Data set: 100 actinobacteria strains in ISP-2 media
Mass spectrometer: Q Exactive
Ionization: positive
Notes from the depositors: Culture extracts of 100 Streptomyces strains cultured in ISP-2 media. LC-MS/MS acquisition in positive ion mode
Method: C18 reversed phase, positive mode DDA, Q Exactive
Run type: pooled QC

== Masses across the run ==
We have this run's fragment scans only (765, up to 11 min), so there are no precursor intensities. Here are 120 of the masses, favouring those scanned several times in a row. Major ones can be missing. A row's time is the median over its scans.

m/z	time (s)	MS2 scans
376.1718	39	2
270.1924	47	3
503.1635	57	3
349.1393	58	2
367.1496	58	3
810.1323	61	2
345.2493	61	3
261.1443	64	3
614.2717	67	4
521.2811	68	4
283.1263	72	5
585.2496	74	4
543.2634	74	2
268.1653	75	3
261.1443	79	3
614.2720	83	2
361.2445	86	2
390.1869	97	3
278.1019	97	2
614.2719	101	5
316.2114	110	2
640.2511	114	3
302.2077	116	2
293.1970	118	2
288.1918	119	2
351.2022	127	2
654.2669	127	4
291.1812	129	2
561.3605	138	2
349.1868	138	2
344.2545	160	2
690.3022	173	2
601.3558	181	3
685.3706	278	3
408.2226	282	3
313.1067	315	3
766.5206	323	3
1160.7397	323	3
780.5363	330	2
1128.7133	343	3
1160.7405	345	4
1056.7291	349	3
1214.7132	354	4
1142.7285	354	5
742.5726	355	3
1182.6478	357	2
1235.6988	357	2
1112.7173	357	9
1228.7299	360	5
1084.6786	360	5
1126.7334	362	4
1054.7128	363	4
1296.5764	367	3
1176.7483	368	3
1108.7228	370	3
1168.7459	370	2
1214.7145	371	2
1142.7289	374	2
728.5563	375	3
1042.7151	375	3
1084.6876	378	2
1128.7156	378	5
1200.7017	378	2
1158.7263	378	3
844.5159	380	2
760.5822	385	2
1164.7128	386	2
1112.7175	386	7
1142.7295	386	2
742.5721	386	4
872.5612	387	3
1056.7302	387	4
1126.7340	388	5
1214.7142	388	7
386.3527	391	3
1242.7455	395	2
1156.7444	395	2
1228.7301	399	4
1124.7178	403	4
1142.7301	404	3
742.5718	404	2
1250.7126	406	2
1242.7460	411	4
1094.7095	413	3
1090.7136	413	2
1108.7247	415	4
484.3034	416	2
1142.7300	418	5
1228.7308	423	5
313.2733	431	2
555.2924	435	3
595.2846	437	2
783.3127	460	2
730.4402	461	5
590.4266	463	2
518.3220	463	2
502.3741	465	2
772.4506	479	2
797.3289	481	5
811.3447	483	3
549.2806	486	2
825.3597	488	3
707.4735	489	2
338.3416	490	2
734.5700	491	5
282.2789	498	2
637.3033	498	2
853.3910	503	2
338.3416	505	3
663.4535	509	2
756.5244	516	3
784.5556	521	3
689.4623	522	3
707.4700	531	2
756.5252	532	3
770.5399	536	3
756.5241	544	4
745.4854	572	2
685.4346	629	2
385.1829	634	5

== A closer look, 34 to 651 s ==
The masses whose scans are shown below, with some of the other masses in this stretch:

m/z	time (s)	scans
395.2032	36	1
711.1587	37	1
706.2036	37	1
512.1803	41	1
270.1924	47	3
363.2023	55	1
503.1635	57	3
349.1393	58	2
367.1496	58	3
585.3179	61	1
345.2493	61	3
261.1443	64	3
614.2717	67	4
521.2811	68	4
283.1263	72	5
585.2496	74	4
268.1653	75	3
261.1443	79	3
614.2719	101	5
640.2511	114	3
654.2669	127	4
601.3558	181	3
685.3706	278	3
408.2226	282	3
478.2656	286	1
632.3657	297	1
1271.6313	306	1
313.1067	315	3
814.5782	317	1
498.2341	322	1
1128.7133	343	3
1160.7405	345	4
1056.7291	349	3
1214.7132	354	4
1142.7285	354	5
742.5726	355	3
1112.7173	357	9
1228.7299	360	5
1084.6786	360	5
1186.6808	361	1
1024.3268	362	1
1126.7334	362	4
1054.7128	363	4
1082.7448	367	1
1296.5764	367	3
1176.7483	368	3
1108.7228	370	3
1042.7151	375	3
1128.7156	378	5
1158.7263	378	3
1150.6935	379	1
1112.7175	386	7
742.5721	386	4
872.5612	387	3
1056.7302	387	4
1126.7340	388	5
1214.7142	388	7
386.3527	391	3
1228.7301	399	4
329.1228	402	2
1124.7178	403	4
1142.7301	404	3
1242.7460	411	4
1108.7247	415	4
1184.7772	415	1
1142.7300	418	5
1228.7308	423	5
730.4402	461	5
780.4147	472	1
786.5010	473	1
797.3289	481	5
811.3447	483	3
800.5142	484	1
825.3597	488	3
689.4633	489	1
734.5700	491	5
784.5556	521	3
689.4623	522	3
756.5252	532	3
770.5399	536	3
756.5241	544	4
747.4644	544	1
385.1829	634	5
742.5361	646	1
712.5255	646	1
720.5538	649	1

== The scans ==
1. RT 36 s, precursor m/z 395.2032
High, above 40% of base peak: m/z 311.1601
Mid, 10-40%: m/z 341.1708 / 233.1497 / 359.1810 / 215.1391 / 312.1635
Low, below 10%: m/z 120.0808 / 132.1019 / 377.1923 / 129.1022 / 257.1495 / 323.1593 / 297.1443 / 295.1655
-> Ion C16H31N2O9+, likely [M+H]+ of C16H30N2O9; structure open. (p = 0.85). Likely class: Carboxylic acids and derivatives.
Peaks: m/z 120.0808 C8H10N+ | m/z 129.1022 C6H13N2O+ | m/z 132.1019 C6H14NO2+ | m/z 215.1391 C10H19N2O3+ | m/z 233.1497 C10H21N2O4+ | m/z 257.1495 C12H21N2O4+ | m/z 295.1655 C15H23N2O4+ | m/z 297.1443 C14H21N2O5+ | m/z 311.1601 C15H23N2O5+ | m/z 323.1593 C16H23N2O5+ | m/z 341.1708 C16H25N2O6+ (loss of 3 H2O) | m/z 359.1810 C16H27N2O7+ (loss of 2 H2O) | m/z 377.1923 C16H29N2O8+ (loss of H2O)

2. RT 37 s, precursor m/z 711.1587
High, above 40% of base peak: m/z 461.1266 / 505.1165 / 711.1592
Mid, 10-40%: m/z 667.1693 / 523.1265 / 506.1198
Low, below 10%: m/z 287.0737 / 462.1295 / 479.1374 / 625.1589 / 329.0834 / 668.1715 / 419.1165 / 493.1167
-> Candidate ion formulas, none certain: C34H32ClN2O13+ 0.11. Neutral losses: CO2 to 667.1693.

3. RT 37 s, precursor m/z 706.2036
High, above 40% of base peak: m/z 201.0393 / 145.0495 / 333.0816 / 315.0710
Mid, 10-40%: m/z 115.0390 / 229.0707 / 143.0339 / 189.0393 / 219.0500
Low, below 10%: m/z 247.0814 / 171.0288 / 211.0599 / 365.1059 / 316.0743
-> Small ions: 171.0288 C7H7O5+, 145.0495 C6H9O4+, 143.0339 C6H7O4+, 115.0390 C5H7O3+.

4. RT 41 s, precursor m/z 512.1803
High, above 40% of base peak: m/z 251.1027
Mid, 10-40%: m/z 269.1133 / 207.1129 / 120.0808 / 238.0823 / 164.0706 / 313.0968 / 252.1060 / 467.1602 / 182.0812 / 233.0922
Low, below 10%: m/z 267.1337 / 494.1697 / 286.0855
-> Ion C21H30N5O8S+, likely [M+H]+ of C21H29N5O8S; structure open. (p = 0.81).
Peaks: m/z 120.0808 C8H10N+ | m/z 164.0706 C9H10NO2+ | m/z 182.0812 C9H12NO3+ | m/z 207.1129 C11H15N2O2+ | m/z 233.0922 C12H13N2O3+ | m/z 238.0823 C10H12N3O4+ | m/z 251.1027 C12H15N2O4+ | m/z 267.1337 C13H19N2O4+ | m/z 269.1133 C12H17N2O5+ | m/z 467.1602 C20H27N4O7S+ (loss of CH3NO) | m/z 494.1697 C21H28N5O7S+ (loss of H2O)

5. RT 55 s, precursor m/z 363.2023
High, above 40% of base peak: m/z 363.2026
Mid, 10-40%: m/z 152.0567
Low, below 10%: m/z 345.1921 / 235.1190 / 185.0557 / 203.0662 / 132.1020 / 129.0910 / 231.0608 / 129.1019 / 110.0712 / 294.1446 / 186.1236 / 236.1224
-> Neutral losses: H2O to 345.1921. Small ions: 132.1020 C6H14NO2+, 129.1019 C6H13N2O+, 129.0910 C7H13O2+, 110.0712 C5H8N3+.

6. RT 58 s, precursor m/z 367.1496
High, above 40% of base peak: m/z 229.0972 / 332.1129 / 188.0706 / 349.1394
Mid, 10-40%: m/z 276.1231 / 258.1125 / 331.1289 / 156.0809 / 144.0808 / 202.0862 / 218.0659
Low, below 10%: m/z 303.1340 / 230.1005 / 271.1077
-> [M+H]+ of C17H22N2O7; probably 1-beta-D-Glucopyranosyl-L-tryptophan, NC(Cc1cn(C2OC(CO)C(O)C(O)C2O)c2ccccc12)C(=O)O or a near isomer. (p = 0.84).
Peaks: m/z 144.0808 C10H10N+ | m/z 156.0809 C11H10N+ | m/z 188.0706 C11H10NO2+ | m/z 202.0862 C12H12NO2+ | m/z 218.0659 C8H12NO6+ | m/z 229.0972 C13H13N2O2+ | m/z 258.1125 C15H16NO3+ | m/z 271.1077 C15H15N2O3+ | m/z 276.1231 C15H18NO4+ (loss of C2H5NO3) | m/z 303.1340 C16H19N2O4+ (loss of CH2O2 + H2O) | m/z 331.1289 C17H19N2O5+ (loss of 2 H2O) | m/z 332.1129 C17H18NO6+ (loss of H2O + NH3) | m/z 349.1394 C17H21N2O6+ (loss of H2O)

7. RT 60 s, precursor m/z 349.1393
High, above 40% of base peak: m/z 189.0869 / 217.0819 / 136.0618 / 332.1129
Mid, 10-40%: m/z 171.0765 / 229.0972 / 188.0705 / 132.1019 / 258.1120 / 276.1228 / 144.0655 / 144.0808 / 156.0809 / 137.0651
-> Appears at about the same time as scan 6, and together they fit one molecule, C17H22N2O7, as [M+H]+ there and [M+H-H2O]+ here. That would make the ion C17H21N2O6+.
Structure candidates for C17H20N2O6 [M+H]+, most likely first: O=C(O)CCCC(NC(Cc1c[nH]c2ccccc12)C(=O)O)C(=O)O, p=26% | none of these, p=74%
Peaks: m/z 132.1019 C6H14NO2+ | m/z 144.0655 C6H10NO3+ | m/z 144.0808 C10H10N+ | m/z 156.0809 C11H10N+ | m/z 171.0765 C7H11N2O3+ | m/z 188.0705 C11H10NO2+ | m/z 189.0869 C7H13N2O4+ | m/z 217.0819 C8H13N2O5+ | m/z 229.0972 C13H13N2O2+ | m/z 258.1120 C15H16NO3+ (loss of C2H5NO3) | m/z 276.1228 C15H18NO4+ (loss of C2H3NO2) | m/z 332.1129 C17H18NO6+ (loss of NH3)

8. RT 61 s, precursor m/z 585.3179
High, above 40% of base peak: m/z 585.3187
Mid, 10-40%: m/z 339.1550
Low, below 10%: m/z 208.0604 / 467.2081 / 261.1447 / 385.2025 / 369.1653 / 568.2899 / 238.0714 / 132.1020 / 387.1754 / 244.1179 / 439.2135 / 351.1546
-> Small ions: 132.1020 C6H14NO2+.

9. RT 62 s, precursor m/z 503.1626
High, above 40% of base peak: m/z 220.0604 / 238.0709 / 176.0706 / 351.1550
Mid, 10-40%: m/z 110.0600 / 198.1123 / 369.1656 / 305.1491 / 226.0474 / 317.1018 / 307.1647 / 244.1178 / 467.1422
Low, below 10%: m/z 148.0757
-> Ion C17H32N2O13P+, likely [M+H]+ of C17H31N2O13P; structure open. (p = 0.70).
Structure candidates for C17H31N2O13P [M+H]+, most likely first: CC(C)CC(NC(=O)CCC(NCC(=O)C(O)C(O)C(O)COP(=O)(O)O)C(=O)O)C(=O)O (in silico), p=8% | CCC(C)C(NC(=O)CCC(NCC(=O)C(O)C(O)C(O)COP(=O)(O)O)C(=O)O)C(=O)O (in silico), p=4% | none of these, p=88%
Peaks: m/z 110.0600 C6H8NO+ | m/z 148.0757 C9H10NO+ | m/z 176.0706 C10H10NO2+ | m/z 198.1123 C10H16NO3+ | m/z 220.0604 C11H10NO4+ | m/z 226.0474 C6H13NO6P+ | m/z 238.0709 C11H12NO5+ | m/z 244.1178 C11H18NO5+ | m/z 305.1491 C16H21N2O4+ | m/z 307.1647 C16H23N2O4+ | m/z 317.1018 C13H20NO6P+• | m/z 467.1422 C17H28N2O11P+ (loss of 2 H2O)

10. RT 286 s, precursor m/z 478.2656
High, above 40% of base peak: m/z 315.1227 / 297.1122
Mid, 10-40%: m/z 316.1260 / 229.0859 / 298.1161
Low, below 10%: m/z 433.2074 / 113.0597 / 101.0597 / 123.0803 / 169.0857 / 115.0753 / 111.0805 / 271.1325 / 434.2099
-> Small ions: 123.0803 C8H11O+, 113.0597 C6H9O2+, 101.0597 C5H9O2+.

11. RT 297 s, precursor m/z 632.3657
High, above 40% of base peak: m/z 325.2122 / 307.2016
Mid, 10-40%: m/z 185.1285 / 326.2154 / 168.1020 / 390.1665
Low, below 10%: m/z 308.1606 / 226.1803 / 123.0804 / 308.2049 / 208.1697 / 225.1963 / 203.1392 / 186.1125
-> Small ions: 168.1020 C9H14NO2+, 123.0804 C8H11O+.

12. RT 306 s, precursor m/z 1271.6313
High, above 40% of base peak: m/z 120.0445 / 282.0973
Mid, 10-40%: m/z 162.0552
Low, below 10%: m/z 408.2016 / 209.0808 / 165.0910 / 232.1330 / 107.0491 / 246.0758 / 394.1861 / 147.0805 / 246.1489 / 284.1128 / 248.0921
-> Small ions: 165.0910 C10H13O2+, 107.0491 C7H7O+.

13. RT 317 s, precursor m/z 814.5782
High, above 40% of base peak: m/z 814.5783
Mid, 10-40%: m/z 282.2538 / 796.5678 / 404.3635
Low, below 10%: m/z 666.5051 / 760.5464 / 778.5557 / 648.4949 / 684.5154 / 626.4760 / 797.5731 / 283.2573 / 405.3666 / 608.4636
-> Neutral losses: H2O to 796.5678, 3 H2O to 760.5464.

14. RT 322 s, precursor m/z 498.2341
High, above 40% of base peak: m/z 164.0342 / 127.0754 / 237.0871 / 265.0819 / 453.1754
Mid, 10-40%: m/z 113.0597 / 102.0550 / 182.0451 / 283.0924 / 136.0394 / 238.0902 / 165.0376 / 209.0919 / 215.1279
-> Neutral losses: C2H7N to 453.1754. Small ions: 127.0754 C7H11O2+, 113.0597 C6H9O2+, 102.0550 C4H8NO2+.

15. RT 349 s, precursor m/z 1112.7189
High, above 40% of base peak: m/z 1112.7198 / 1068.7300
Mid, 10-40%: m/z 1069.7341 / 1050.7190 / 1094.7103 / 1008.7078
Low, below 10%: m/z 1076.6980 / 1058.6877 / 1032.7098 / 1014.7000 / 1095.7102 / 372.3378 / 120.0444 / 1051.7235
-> Neutral losses: H2O to 1094.7103, 2 H2O to 1076.6980, CO2 to 1068.7300, 3 H2O to 1058.6877.

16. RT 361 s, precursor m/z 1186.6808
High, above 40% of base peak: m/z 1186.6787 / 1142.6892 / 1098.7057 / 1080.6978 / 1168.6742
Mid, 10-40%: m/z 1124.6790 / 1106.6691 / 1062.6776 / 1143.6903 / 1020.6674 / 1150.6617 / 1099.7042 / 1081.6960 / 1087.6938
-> Neutral losses: 2 H2O to 1150.6617, CO2 to 1142.6892.

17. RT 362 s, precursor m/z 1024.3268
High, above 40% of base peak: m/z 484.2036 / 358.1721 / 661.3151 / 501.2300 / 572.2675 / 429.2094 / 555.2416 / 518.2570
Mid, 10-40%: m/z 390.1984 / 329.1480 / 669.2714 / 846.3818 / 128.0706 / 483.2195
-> Small ions: 128.0706 C6H10NO2+.

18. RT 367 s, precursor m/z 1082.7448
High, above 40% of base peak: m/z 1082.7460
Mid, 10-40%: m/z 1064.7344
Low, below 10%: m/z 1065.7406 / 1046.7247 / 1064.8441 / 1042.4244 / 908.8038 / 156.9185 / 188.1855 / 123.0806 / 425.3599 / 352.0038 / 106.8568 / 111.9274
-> Neutral losses: H2O to 1064.7344, 2 H2O to 1046.7247.

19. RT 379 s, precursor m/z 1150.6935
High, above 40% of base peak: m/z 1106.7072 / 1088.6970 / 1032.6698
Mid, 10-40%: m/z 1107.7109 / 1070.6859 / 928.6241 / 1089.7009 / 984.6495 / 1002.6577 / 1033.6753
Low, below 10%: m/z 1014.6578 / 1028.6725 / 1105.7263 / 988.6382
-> Ion formula probably C58H101N3NaO18+. This ion alone may not settle the call. (p = 0.67).
Peaks: m/z 988.6382 C55H90NO14+ | m/z 1032.6698 C54H95N3NaO14+ | m/z 1070.6859 C57H97N3NaO14+ (loss of CH4O4) | m/z 1088.6970 C57H99N3NaO15+ (loss of CH2O3) | m/z 1106.7072 C57H101N3NaO16+ (loss of CO2)

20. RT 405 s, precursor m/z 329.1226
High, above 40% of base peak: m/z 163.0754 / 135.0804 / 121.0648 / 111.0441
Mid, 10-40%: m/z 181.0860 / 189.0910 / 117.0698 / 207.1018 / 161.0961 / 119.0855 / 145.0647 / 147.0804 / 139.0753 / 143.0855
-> Ion C15H21O8+, likely [M+H]+ of C15H20O8; structure open. (p = 0.89).
Peaks: m/z 111.0441 C6H7O2+ | m/z 117.0698 C9H9+ | m/z 119.0855 C9H11+ | m/z 121.0648 C8H9O+ | m/z 135.0804 C9H11O+ | m/z 139.0753 C8H11O2+ | m/z 143.0855 C11H11+ | m/z 145.0647 C10H9O+ | m/z 147.0804 C10H11O+ | m/z 161.0961 C11H13O+ | m/z 163.0754 C10H11O2+ | m/z 181.0860 C10H13O3+ | m/z 189.0910 C12H13O2+ | m/z 207.1018 C12H15O3+

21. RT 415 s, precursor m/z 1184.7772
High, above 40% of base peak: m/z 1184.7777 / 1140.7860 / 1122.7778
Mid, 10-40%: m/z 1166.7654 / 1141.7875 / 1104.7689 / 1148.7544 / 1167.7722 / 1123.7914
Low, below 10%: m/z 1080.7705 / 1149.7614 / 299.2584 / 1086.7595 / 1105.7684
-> Neutral losses: H2O to 1166.7654, 2 H2O to 1148.7544, CO2 to 1140.7860.

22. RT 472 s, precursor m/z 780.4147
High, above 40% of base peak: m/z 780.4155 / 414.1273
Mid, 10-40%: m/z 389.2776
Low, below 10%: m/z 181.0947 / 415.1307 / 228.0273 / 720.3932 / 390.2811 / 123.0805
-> [M+Na]+ of C39H59N5O10; a weak lead is Nocardimicin B, CCCCCCCCCCCC(OC(=O)C(CCCCN(O)C(C)=O)NC(=O)c1coc(-c2ccccc2O)n1)C(C)C(=O)NC1CCCCN(O)C1=O or something close to it. (p = 0.55). Likely class: Carboxylic acids and derivatives.
Peaks: m/z 181.0947 C7H14N2NaO2+ | m/z 389.2776 C21H38N2NaO3+ | m/z 720.3932 C37H55N5NaO8+ (loss of C2H4O2) | m/z 780.4155 C39H59N5NaO10+ precursor

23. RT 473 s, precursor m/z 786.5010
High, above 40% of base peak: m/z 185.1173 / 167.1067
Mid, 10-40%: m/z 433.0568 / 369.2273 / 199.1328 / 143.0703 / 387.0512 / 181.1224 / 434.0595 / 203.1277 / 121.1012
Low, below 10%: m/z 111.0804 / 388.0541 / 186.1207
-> [M+NH4]+ of C41H68O13; best candidate, uncertain: CCC(O)CC1CCC(C(C)C(=O)OC(C)CC2CCC(C(C)C(=O)OC(C)CC3CCC(C(C)C(=O)OC(C)CC4CCC(C(C)C(=O)O)O4)O3)O2)O1. (p = 0.56). Likely class: Carboxylic acids and derivatives.
Structure candidates for C41H68O13 [M+NH4]+, most likely first: CCC(O)CC1CCC(C(C)C(=O)OC(C)CC2CCC(C(C)C(=O)OC(C)CC3CCC(C(C)C(=O)OC(C)CC4CCC(C(C)C(=O)O)O4)O3)O2)O1, p=56% | CCC(CC1CCC(C(C)C(=O)OC(C)CC2CCC(C(C)C(=O)O)O2)O1)OC(=O)C(C)C1CCC(CC(C)OC(=O)C(C)C2CCC(CC(C)O)O2)O1 (in silico), p=4% | none of these, p=40%
Peaks: m/z 111.0804 C7H11O+ | m/z 121.1012 C9H13+ | m/z 143.0703 C7H11O3+ | m/z 167.1067 C10H15O2+ | m/z 181.1224 C11H17O2+ | m/z 185.1173 C10H17O3+ | m/z 199.1328 C11H19O3+ | m/z 203.1277 C10H19O4+ | m/z 369.2273 C20H33O6+

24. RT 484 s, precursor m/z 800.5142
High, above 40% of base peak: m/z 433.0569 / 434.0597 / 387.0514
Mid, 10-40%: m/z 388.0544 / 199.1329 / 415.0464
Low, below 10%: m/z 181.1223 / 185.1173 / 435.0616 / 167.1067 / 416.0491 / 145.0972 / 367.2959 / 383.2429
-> Composition C42H74NO13+; not identified further.

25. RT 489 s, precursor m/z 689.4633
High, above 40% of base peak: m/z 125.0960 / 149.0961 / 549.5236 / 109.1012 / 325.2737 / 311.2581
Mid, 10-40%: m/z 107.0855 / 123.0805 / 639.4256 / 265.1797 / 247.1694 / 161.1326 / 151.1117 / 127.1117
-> Ion formula probably C40H65O9+. (p = 0.88).
Structure candidates, most likely first: Nigericin, COC1CC(CC2CCC(C)C(C(C)C(=O)O)O2)OC2(OC(C)(C3CCC(C)(C4OC(C5OC(O)(CO)C(C)CC5C)CC4C)O3)CC2C)C1C as [M+H-2H2O]+, p=20% | COC1CC(CC2CCC(C)C(C(C)C(=O)O)O2)OC2(OC(C)(C3CCC(C)(C4OC(C5OC(C=O)C(C)CC5C)CC4C)O3)CC2C)C1C as [M+H-H2O]+, p=7% | Abierixin, COC1CC(CC(O)CCC(C)C=C(C)C(=O)O)OC2(OC(C)(C3CCC(C)(C4OC(C5OC(O)(CO)C(C)CC5C)CC4C)O3)CC2C)C1C as [M+H-2H2O]+, p=6% | none of these, p=67%
Peaks: m/z 107.0855 C8H11+ | m/z 109.1012 C8H13+ | m/z 123.0805 C8H11O+ | m/z 125.0960 C8H13O+ | m/z 127.1117 C8H15O+ | m/z 149.0961 C10H13O+ | m/z 151.1117 C10H15O+ | m/z 161.1326 C12H17+ | m/z 247.1694 C16H23O2+ | m/z 265.1797 C16H25O3+ | m/z 311.2581 C19H35O3+ | m/z 325.2737 C20H37O3+ | m/z 639.4256 C39H59O7+

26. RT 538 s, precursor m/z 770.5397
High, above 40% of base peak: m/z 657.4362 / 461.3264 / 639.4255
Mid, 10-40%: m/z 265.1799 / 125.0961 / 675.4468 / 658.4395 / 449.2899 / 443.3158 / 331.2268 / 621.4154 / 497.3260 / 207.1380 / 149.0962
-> Ion C42H76NO11+, likely [M+NH4]+ of C42H72O11; structure open. (p = 0.77).
Peaks: m/z 125.0961 C8H13O+ | m/z 149.0962 C10H13O+ | m/z 207.1380 C13H19O2+ | m/z 265.1799 C16H25O3+ | m/z 331.2268 C21H31O3+ | m/z 449.2899 C26H41O6+ | m/z 461.3264 C28H45O5+ | m/z 639.4255 C39H59O7+ | m/z 657.4362 C39H61O8+ | m/z 675.4468 C39H63O9+

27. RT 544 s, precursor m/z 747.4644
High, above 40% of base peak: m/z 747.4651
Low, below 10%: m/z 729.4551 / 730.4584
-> Likely Nigericin, COC1CC(CC2CCC(C)C(C(C)C(=O)O)O2)OC2(OC(C)(C3CCC(C)(C4OC(C5OC(O)(CO)C(C)CC5C)CC4C)O3)CC2C)C1C (C40H68O11, [M+Na]+). (p = 0.73).
Structure candidates for C40H68O11 [M+Na]+, most likely first: Nigericin, COC1CC(CC2CCC(C)C(C(C)C(=O)O)O2)OC2(OC(C)(C3CCC(C)(C4OC(C5OC(O)(CO)C(C)CC5C)CC4C)O3)CC2C)C1C, p=73% | CC1CC(C)C(O)(CO)OC1C1CC(C)C(C2(C)CCC(C3(C)CC(C)C4(OC(CC5CCC(C)C(C(C)C(=O)O)O5)CC(CO)C4C)O3)O2)O1, p=3% | none of these, p=24%
Peaks: m/z 729.4551 C40H66NaO10+ (loss of H2O) | m/z 747.4651 C40H68NaO11+ precursor

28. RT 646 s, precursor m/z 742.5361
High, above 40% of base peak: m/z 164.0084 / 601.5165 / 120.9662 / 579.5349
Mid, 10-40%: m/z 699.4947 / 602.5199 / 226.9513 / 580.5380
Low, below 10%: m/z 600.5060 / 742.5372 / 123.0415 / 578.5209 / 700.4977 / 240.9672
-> Ion formula probably C39H78NNaO8P+. (p = 0.58). Likely class: Glycerophospholipids.
Peaks: m/z 123.0415 C5H8NaO2+ | m/z 164.0084 C2H8NNaO4P+ | m/z 579.5349 C37H71O4+ | m/z 601.5165 C37H70NaO4+ | m/z 699.4947 C37H73NaO8P+ (loss of C2H5N) | m/z 742.5372 C39H78NNaO8P+ precursor

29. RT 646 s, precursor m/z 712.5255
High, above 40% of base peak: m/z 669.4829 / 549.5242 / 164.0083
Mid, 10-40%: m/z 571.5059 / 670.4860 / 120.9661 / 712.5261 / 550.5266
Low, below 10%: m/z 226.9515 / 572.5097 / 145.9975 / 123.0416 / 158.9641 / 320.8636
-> Tentatively the lipid PE O-33:1 (C38H76NO7P, [M+Na]+). (p = 0.65).
Peaks: m/z 123.0416 C5H8NaO2+ | m/z 145.9975 C2H6NNaO3P+ | m/z 164.0083 C2H8NNaO4P+ | m/z 549.5242 C36H69O3+ | m/z 571.5059 C36H68NaO3+ | m/z 669.4829 C36H71NaO7P+ (loss of C2H5N) | m/z 712.5261 C38H76NNaO7P+ precursor

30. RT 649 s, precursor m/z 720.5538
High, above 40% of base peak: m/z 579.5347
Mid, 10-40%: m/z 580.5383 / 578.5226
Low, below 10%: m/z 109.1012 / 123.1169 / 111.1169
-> Fragments are those of a phosphatidylethanolamine. Mass fits PE 34:0, C39H78NO8P, as [M+H]+.
Peaks: m/z 109.1012 C8H13+ | m/z 123.1169 C9H15+ | m/z 579.5347 C37H71O4+

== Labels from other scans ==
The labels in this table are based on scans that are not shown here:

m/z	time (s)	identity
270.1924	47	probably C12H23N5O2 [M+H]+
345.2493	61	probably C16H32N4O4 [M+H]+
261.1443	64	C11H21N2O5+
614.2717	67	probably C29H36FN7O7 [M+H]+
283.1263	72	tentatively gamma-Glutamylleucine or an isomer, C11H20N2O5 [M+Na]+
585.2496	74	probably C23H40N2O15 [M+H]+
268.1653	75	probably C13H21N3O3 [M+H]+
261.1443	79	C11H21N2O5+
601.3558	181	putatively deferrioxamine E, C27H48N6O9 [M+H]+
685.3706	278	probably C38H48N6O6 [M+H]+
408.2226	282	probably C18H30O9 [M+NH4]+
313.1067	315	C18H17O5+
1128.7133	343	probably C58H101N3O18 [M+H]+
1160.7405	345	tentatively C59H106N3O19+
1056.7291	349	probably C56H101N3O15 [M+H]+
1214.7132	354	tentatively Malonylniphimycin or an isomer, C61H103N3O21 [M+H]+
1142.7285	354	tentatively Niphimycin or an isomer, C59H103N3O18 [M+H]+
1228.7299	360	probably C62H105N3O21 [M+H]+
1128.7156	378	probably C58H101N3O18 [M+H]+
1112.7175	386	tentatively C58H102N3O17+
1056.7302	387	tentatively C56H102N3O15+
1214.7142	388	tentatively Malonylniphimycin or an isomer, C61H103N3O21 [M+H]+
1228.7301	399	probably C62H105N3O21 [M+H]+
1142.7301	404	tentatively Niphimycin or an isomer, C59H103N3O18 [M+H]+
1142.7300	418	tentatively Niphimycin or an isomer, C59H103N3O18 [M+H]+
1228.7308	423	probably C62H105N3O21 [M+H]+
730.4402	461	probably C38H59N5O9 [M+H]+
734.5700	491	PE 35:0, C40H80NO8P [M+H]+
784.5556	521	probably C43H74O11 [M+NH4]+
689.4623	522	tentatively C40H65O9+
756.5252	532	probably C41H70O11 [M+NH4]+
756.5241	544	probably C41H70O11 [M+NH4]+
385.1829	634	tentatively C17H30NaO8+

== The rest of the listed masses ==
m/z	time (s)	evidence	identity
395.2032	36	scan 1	probably C16H30N2O9 [M+H]+
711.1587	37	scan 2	unknown
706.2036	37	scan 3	unknown
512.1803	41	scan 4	probably C21H29N5O8S [M+H]+
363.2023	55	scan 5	unknown
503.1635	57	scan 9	probably C17H31N2O13P [M+H]+
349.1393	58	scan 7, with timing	probably [M+H-H2O]+ of the molecule that gives 367.1496 (likely 1-beta-D-Glucopyranosyl-L-tryptophan or an isomer)
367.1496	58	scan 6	likely 1-beta-D-Glucopyranosyl-L-tryptophan or an isomer, C17H22N2O7 [M+H]+
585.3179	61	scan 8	unknown
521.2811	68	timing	probably [2M+H]+ of the molecule that gives 283.1263 (tentatively gamma-Glutamylleucine or an isomer)
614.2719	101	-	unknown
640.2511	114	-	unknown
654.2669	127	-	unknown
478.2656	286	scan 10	unknown
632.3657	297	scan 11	unknown
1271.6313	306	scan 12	unknown
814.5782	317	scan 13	unknown
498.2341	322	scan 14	unknown
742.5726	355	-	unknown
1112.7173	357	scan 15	unknown
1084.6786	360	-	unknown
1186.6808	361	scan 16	unknown
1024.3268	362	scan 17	unknown
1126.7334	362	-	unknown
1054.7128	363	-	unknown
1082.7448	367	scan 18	unknown
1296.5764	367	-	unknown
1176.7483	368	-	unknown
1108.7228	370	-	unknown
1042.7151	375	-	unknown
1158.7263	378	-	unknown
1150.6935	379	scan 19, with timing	probably [M+Na]+ of the molecule that gives 1128.7156 (C58H101N3O18)
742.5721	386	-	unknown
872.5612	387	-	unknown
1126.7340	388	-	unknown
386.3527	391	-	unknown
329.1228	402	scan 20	probably C15H20O8 [M+H]+
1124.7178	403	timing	probably [M+H-H2O]+ of the molecule that gives 1142.7301 (tentatively Niphimycin or an isomer)
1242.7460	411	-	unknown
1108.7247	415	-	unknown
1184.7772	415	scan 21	unknown
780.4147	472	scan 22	tentatively Nocardimicin B or an isomer, C39H59N5O10 [M+Na]+
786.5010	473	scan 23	tentatively CCC(O)CC1CCC(C(C)C(=O)OC(C)CC2CCC(C(C)C(=O)OC(C)CC3CCC(C(C)C(=O)OC(C)CC4CCC(C(C)C(=O)O)O4)O3)O2)O1, C41H68O13 [M+NH4]+
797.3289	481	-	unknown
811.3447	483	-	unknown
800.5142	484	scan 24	probably C42H74NO13+
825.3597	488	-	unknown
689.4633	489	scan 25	tentatively C40H65O9+
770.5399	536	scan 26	probably C42H72O11 [M+NH4]+
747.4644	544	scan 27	likely Nigericin, C40H68O11 [M+Na]+
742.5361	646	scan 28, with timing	probably [M+Na]+ of the molecule that gives 720.5538 (PE 34:0)
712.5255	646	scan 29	tentatively PE O-33:1, C38H76NO7P [M+Na]+
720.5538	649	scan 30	PE 34:0, C39H78NO8P [M+H]+

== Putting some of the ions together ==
- At 58 s, 2 masses probably come from one molecule, likely 1-beta-D-Glucopyranosyl-L-tryptophan or an isomer (C17H22N2O7): 367.1496 [M+H]+ and 349.1393 [M+H-H2O]+.
- At 72 s, 2 masses probably come from one molecule, tentatively gamma-Glutamylleucine or an isomer (C11H20N2O5): 283.1263 [M+Na]+ and 521.2811 [2M+H]+.
- At 378 s, 2 masses probably come from one molecule, C58H101N3O18: 1128.7156 [M+H]+ and 1150.6935 [M+Na]+.
- At 404 s, 2 masses probably come from one molecule, tentatively Niphimycin or an isomer (C59H103N3O18): 1142.7301 [M+H]+ and 1124.7178 [M+H-H2O]+.
- At 649 s, 2 masses probably come from one molecule, PE 34:0 (C39H78NO8P): 720.5538 [M+H]+ and 742.5361 [M+Na]+.